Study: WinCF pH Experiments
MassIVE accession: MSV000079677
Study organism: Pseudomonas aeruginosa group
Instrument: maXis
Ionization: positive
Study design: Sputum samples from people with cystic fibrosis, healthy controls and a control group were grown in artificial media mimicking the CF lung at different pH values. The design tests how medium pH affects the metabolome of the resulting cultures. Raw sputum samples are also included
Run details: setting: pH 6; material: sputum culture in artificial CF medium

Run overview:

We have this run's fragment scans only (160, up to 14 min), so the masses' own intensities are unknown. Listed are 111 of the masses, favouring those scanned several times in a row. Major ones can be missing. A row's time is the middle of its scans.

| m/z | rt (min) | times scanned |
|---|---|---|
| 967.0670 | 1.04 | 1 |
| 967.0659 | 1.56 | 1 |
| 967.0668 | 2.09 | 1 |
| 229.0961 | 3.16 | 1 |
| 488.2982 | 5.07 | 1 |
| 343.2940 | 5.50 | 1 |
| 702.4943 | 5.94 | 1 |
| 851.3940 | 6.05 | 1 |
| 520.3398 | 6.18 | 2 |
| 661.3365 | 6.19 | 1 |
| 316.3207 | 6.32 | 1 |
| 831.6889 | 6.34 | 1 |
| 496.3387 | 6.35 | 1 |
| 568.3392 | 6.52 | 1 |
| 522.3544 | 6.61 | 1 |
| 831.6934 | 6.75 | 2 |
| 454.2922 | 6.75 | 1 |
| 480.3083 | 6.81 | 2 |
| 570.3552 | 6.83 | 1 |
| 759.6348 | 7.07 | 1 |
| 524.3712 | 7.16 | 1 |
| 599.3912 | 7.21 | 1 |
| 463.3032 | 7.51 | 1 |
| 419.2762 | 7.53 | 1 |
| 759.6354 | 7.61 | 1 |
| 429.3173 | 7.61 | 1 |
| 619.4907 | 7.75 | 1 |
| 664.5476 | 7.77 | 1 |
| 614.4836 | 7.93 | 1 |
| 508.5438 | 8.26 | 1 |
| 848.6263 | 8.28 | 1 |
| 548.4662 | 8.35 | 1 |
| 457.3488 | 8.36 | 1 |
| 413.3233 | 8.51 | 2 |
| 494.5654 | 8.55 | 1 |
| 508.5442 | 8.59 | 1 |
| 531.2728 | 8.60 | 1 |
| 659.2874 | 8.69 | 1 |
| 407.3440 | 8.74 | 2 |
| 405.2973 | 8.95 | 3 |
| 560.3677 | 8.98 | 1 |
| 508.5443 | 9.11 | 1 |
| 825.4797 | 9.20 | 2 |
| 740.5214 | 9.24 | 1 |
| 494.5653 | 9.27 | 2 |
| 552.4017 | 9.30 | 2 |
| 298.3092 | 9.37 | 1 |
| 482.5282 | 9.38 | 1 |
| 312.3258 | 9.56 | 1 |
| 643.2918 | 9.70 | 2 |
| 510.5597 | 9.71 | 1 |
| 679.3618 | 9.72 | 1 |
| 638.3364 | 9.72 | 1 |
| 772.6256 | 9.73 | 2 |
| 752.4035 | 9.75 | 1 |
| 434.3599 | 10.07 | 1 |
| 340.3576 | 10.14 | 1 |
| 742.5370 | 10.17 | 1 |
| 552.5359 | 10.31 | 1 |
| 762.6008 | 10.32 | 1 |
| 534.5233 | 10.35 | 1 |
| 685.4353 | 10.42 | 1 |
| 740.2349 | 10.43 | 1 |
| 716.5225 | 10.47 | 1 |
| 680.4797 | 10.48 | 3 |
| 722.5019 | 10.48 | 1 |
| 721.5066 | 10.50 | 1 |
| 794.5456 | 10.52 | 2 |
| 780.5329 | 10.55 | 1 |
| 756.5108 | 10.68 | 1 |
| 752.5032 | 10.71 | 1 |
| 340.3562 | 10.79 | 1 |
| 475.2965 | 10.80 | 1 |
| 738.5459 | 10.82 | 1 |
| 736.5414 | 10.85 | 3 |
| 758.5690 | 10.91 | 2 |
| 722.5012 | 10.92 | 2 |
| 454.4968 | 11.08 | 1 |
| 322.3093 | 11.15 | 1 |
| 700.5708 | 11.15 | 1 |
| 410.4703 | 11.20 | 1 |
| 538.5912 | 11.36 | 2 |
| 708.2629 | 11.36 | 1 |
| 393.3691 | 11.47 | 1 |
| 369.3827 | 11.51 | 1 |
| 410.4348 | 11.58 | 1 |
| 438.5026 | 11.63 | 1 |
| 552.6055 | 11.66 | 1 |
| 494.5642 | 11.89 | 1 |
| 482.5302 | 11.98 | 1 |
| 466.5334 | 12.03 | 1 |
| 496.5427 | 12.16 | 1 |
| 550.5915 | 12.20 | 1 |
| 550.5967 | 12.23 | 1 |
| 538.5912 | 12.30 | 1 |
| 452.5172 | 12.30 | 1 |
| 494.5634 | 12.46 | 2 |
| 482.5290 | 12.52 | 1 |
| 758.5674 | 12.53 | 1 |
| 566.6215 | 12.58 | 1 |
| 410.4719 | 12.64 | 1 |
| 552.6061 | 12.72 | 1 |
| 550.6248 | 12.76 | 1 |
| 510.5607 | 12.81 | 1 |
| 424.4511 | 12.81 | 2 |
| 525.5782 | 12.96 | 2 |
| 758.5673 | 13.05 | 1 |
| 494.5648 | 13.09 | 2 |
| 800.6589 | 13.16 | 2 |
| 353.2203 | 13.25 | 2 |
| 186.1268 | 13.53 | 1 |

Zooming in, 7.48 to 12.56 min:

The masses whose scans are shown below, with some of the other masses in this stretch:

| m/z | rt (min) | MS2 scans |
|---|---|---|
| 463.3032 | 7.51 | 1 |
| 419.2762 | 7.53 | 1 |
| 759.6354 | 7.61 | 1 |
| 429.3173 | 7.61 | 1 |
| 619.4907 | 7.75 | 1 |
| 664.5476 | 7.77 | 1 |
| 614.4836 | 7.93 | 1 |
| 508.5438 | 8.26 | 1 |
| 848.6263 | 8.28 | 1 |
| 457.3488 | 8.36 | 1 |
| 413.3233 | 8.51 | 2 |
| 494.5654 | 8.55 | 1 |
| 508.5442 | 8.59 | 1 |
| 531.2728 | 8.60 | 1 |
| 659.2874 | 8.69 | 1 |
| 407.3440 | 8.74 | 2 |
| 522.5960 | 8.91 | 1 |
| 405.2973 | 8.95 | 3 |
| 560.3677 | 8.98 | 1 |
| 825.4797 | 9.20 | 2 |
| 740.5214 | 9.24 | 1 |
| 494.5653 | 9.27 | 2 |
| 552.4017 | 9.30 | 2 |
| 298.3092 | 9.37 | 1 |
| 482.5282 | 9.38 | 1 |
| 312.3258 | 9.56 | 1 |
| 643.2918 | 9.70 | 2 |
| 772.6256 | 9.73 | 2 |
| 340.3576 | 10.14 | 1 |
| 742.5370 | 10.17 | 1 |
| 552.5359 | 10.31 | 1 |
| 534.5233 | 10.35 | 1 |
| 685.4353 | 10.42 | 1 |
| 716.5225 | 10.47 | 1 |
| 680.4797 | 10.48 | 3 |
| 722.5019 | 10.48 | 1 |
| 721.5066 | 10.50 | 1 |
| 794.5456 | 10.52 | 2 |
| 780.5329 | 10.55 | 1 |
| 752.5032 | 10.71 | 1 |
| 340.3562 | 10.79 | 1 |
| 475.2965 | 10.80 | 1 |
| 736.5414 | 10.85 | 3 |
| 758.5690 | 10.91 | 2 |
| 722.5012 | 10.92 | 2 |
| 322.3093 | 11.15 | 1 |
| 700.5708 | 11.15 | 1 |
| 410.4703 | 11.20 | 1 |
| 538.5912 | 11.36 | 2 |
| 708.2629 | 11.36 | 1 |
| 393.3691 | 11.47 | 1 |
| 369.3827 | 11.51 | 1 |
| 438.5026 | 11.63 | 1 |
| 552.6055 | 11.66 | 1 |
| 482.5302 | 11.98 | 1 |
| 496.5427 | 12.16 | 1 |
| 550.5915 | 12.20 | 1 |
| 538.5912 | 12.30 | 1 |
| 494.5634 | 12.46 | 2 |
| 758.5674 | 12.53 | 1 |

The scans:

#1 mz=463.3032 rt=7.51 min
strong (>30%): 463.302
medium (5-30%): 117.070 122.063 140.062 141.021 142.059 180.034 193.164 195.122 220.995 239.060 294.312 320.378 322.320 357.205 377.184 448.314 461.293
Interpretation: By mass alone: 117.070 C9H9+.

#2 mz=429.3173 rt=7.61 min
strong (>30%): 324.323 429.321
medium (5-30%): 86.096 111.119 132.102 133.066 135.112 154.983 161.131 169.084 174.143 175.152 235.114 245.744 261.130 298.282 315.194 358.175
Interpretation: By mass alone: 135.112 C5H15N2O2+, 132.102 C6H14NO2+, 86.096 C5H12N+.

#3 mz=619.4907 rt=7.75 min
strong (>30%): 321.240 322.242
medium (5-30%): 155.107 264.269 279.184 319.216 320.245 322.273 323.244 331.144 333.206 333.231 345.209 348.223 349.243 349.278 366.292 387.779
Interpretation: Best ion formula, uncertain: C38H67O6+. A better scan would help confirm this.

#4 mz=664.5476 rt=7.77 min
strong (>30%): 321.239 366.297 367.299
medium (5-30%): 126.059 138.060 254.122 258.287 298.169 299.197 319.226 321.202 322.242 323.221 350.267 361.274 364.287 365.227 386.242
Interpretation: Best ion formula, uncertain: C40H74NO6+. A better scan would help confirm this.

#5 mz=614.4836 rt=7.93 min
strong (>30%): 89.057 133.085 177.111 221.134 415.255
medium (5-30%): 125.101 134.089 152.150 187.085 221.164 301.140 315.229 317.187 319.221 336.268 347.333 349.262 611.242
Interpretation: Best ion formula, uncertain: C31H68NO10+. A better scan would help confirm this. Much of the strong signal is not assigned to this ion.

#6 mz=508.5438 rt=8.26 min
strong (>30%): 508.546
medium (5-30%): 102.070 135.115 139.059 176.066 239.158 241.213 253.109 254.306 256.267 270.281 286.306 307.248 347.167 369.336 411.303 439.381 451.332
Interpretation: Best ion formula, uncertain: C34H70NO+. A better scan would help confirm this.

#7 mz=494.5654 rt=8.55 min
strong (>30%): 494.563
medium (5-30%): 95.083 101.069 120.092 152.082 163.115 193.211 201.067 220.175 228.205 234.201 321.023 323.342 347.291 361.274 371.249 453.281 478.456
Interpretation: Best ion formula, uncertain: C34H72N+. A better scan would help confirm this. Much of the strong signal is not assigned to this ion.

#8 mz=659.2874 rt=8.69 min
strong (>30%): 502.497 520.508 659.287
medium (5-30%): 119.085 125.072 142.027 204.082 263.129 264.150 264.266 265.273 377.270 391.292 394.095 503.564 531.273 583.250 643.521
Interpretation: By mass alone: 125.072 C6H9N2O+, 119.085 C9H11+.

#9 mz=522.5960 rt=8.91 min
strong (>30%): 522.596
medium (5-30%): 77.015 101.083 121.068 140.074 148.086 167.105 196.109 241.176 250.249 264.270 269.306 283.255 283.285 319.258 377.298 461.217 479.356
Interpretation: Best ion formula, uncertain: C36H76N+. Much of the strong signal is not assigned to this ion.

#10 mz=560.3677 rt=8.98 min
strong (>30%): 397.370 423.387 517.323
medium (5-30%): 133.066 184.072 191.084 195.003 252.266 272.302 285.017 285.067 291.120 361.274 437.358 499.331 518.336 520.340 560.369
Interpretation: Best ion formula, uncertain: C27H56NNaO7P+.
Peak assignments:
- 195.003 C3H9NaO6P+
- 397.370 C25H49O3+ loss of C2H7NNaO4P
- 437.358 C25H50NaO4+ loss of C2H6NO3P
- 517.323 C25H51NaO7P+ loss of C2H5N
- 560.369 precursor

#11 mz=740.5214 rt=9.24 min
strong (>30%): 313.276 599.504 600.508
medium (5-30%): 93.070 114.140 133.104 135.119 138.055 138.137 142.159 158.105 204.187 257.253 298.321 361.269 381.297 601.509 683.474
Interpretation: Ion formula C41H75NO8P+; adduct and structure open.
Peak assignments:
- 93.070 C7H9+
- 138.055 C7H8NO2+
- 142.159 C9H20N+
- 313.276 C22H35N+•
- 381.297 C23H41O4+
- 599.504 C39H67O4+ loss of C2H8NO4P
- 600.508 C35H71NO4P+ loss of C6H4O4

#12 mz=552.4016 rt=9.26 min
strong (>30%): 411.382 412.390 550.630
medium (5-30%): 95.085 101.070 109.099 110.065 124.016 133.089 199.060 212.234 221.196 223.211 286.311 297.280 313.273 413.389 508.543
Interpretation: Fragments are those of a lysophosphatidylethanolamine. Mass fits LPE 23:0, C28H58NO7P, as [M+H]+. Branching and the place of the chain on the backbone are not determined.
Peak assignments:
- 95.085 C7H11+
- 124.016 C2H7NO3P+
- 286.311 C18H40NO+
- 297.280 C19H37O2+
- 313.273 C19H37O3+
- 411.382 C26H51O3+ loss of C2H8NO4P

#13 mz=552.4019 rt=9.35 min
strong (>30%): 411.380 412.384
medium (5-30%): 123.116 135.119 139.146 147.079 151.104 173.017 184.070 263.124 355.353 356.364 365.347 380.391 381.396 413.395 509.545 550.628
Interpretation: Best ion formula, uncertain: C28H59NO7P+.
Peak assignments:
- 123.116 C9H15+
- 411.380 C26H51O3+ loss of C2H8NO4P

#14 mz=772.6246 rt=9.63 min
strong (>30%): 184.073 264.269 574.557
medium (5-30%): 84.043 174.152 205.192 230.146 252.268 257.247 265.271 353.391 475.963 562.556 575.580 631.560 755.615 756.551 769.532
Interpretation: ether phosphatidylcholine; PC O-36:2; C44H86NO7P; [M+H]+. Only the total of carbons and double bonds is known.
Peak assignments:
- 252.268 C17H34N+
- 257.247 C16H33O2+
- 264.269 C18H34N+
- 562.556 C37H72NO2+
- 574.557 C38H72NO2+ loss of C6H15O5P

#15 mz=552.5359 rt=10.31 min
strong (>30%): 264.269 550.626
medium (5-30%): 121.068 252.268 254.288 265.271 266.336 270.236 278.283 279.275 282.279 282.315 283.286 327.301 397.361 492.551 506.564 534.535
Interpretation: The fragments point to ceramide: Cer 18:1;O2/17:0, C35H69NO3, [M+H]+. Double-bond positions are not determined.
Peak assignments:
- 252.268 C17H34N+
- 264.269 C18H34N+
- 278.283 C19H36N+
- 282.279 C18H36NO+
- 282.315 C19H40N+

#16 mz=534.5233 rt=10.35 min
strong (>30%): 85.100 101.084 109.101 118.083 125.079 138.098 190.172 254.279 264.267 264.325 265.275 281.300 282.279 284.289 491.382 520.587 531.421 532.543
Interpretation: The fragments point to ceramide: Cer 18:1;O2/17:0, C35H69NO3, [M+H-H2O]+.
Peak assignments:
- 109.101 C8H13+
- 190.172 C14H22+•
- 264.267 C18H34N+
- 282.279 C18H36NO+

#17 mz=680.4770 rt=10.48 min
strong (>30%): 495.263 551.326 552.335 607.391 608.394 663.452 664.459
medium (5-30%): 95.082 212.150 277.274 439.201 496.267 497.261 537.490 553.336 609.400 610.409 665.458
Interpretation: Likely Tris(2,4-di-tert-butylphenyl)phosphate, CC(C)(C)c1ccc(OP(=O)(Oc2ccc(C(C)(C)C)cc2C(C)(C)C)Oc2ccc(C(C)(C)C)cc2C(C)(C)C)c(C(C)(C)C)c1 (C42H63O4P, [M+NH4]+). A better scan would help confirm this.
Peak assignments:
- 439.201 C26H32O4P+
- 495.263 C30H40O4P+ loss of C12H27N
- 551.326 C34H48O4P+ loss of C8H19N
- 552.335 C34H49O4P+•
- 607.391 C38H56O4P+ loss of C4H11N
- 608.394 C38H57O4P+•
- 663.452 C42H64O4P+ loss of NH3
- 664.459 C42H65O4P+•
Candidates for C42H63O4P [M+NH4]+, with the chance of each:
- Tris(2,4-di-tert-butylphenyl)phosphate, CC(C)(C)c1ccc(OP(=O)(Oc2ccc(C(C)(C)C)cc2C(C)(C)C)Oc2ccc(C(C)(C)C)cc2C(C)(C)C)c(C(C)(C)C)c1 (0.71)
- none of these (0.29)

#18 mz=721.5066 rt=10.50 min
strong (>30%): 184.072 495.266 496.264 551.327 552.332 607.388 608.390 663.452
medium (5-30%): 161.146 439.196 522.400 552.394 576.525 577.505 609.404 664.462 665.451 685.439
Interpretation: Best ion formula, uncertain: C44H70N2O4P+. Another ion of the same compound would help confirm this.
Peak assignments:
- 495.266 C30H40O4P+
- 551.327 C34H48O4P+ loss of C10H22N2
- 607.388 C38H56O4P+ loss of C6H14N2
- 609.404 C38H58O4P+ loss of C6H12N2
- 663.452 C42H64O4P+ loss of C2H6N2
- 664.462 C42H65O4P+•

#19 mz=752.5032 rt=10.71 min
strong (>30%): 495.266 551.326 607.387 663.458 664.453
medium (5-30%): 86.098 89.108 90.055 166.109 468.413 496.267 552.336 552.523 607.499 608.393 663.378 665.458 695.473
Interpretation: By mass alone: 90.055 C3H8NO2+, 89.108 C4H13N2+.

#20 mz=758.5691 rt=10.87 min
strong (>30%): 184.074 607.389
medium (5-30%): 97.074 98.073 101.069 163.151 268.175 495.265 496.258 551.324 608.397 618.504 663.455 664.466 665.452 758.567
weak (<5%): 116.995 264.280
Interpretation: Level 3: PC 34:2 | C42H80NO8P | [M+H]+. Only the total of carbons and double bonds is known.

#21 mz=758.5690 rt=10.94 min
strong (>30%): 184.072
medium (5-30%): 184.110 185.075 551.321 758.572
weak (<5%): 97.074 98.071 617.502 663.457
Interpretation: Fragments are those of a phosphatidylcholine. Mass fits PC 34:2, C42H80NO8P, as [M+H]+. Sum composition; the individual chains are not resolved.
Peak assignments:
- 184.110 C6H19NO3P+
- 758.572 precursor

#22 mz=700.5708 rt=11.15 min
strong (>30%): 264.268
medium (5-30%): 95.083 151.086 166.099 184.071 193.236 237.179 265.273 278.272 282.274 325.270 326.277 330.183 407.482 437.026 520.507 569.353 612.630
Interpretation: The fragments point to hexosylceramide: HexCer 18:1;O2/16:0, C40H77NO8, [M+H]+. Double-bond positions are not determined.
Peak assignments:
- 264.268 C18H34N+
- 520.507 C34H66NO2+ loss of C6H12O6

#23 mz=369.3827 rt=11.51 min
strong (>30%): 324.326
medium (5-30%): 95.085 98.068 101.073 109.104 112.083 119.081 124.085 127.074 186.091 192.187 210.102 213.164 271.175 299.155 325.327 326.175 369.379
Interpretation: Precursor loses C2H7N to 324.326. By mass alone: 119.081 C4H11N2O2+.

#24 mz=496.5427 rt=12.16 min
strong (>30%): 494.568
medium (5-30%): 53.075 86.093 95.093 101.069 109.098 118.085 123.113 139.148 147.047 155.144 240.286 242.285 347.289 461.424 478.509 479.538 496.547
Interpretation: By mass alone: 139.148 C10H19+.

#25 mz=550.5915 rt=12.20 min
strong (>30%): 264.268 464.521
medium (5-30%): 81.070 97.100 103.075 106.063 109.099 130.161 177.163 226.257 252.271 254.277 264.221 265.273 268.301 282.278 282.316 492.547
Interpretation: Best ion formula, uncertain: C37H76NO+.
Peak assignments:
- 81.070 C6H9+
- 97.100 C7H13+
- 177.163 C13H21+
- 264.268 C18H34N+
- 268.301 C18H38N+
- 282.278 C18H36NO+
- 282.316 C19H40N+
- 464.521 C32H66N+ loss of C5H10O
- 492.547 C34H70N+ loss of C3H6O

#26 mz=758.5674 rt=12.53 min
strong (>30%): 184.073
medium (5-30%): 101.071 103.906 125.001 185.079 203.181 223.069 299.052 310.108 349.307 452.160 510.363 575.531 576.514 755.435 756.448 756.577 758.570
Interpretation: Lipid: PC 34:2 (C42H80NO8P, [M+H]+). Only the total of carbons and double bonds is known.

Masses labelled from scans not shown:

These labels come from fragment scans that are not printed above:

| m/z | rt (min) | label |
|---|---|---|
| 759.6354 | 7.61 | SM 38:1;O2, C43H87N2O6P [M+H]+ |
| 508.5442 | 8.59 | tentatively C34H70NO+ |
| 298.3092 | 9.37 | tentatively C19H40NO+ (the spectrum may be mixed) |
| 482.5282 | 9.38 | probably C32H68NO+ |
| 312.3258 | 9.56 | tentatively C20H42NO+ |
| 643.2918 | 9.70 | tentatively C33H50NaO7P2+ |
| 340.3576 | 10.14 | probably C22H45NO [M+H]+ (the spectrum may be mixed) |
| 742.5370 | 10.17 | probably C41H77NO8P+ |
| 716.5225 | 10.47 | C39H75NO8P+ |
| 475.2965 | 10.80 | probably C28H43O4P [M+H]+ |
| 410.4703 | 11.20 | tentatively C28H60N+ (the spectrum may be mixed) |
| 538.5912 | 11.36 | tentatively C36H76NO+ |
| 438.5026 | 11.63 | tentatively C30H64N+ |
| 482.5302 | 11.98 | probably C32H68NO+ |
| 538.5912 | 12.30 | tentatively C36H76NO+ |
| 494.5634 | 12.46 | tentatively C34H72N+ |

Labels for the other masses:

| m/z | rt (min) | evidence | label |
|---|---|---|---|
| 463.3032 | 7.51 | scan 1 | unassigned |
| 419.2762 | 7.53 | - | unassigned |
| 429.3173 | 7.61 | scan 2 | unassigned |
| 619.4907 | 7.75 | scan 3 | tentatively C38H67O6+ |
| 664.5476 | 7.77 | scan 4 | tentatively C40H74NO6+ |
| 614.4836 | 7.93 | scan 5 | tentatively C31H68NO10+ (the spectrum may be mixed) |
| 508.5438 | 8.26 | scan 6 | tentatively C34H70NO+ |
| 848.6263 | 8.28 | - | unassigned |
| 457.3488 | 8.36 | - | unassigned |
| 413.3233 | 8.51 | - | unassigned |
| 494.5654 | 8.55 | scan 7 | tentatively C34H72N+ (the spectrum may be mixed) |
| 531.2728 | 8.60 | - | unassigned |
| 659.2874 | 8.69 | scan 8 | unassigned |
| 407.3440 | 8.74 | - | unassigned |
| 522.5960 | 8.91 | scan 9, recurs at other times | tentatively C36H76N+ (the spectrum may be mixed) (perhaps background, or a peak's tail) |
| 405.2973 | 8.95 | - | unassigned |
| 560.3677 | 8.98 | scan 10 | tentatively C27H56NNaO7P+ |
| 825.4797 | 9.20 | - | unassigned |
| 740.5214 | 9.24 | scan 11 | C41H75NO8P+ |
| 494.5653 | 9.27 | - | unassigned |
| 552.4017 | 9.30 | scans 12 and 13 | LPE 23:0, C28H58NO7P [M+H]+ |
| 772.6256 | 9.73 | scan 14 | PC O-36:2, C44H86NO7P [M+H]+ |
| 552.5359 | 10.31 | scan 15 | Cer 18:1;O2/17:0, C35H69NO3 [M+H]+ |
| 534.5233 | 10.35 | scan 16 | Cer 18:1;O2/17:0, C35H69NO3 [M+H-H2O]+ |
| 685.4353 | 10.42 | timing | probably [M+Na]+ of the molecule that gives 680.4797 (likely Tris(2,4-di-tert-butylphenyl)phosphate), usually a lab contaminant |
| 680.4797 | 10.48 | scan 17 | likely Tris(2,4-di-tert-butylphenyl)phosphate, C42H63O4P [M+NH4]+, usually a lab contaminant |
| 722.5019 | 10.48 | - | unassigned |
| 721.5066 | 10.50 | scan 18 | tentatively C44H70N2O4P+ |
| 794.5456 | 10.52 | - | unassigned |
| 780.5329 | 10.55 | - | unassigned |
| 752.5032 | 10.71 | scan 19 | unassigned |
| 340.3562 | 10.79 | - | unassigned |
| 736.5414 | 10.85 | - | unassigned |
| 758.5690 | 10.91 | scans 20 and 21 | PC 34:2, C42H80NO8P [M+H]+ |
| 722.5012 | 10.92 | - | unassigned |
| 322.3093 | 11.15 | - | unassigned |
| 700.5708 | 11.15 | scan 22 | HexCer 18:1;O2/16:0, C40H77NO8 [M+H]+ |
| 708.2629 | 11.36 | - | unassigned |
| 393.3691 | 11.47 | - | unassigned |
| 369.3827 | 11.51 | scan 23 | unassigned |
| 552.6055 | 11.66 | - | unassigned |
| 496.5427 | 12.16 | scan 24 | unassigned |
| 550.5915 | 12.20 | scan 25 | tentatively C37H76NO+ |
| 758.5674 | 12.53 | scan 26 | PC 34:2, C42H80NO8P [M+H]+ |

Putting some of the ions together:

- At 10.48 min, 2 masses probably come from one molecule, likely Tris(2,4-di-tert-butylphenyl)phosphate (C42H63O4P), usually a lab contaminant: 680.4797 [M+NH4]+ and 685.4353 [M+Na]+.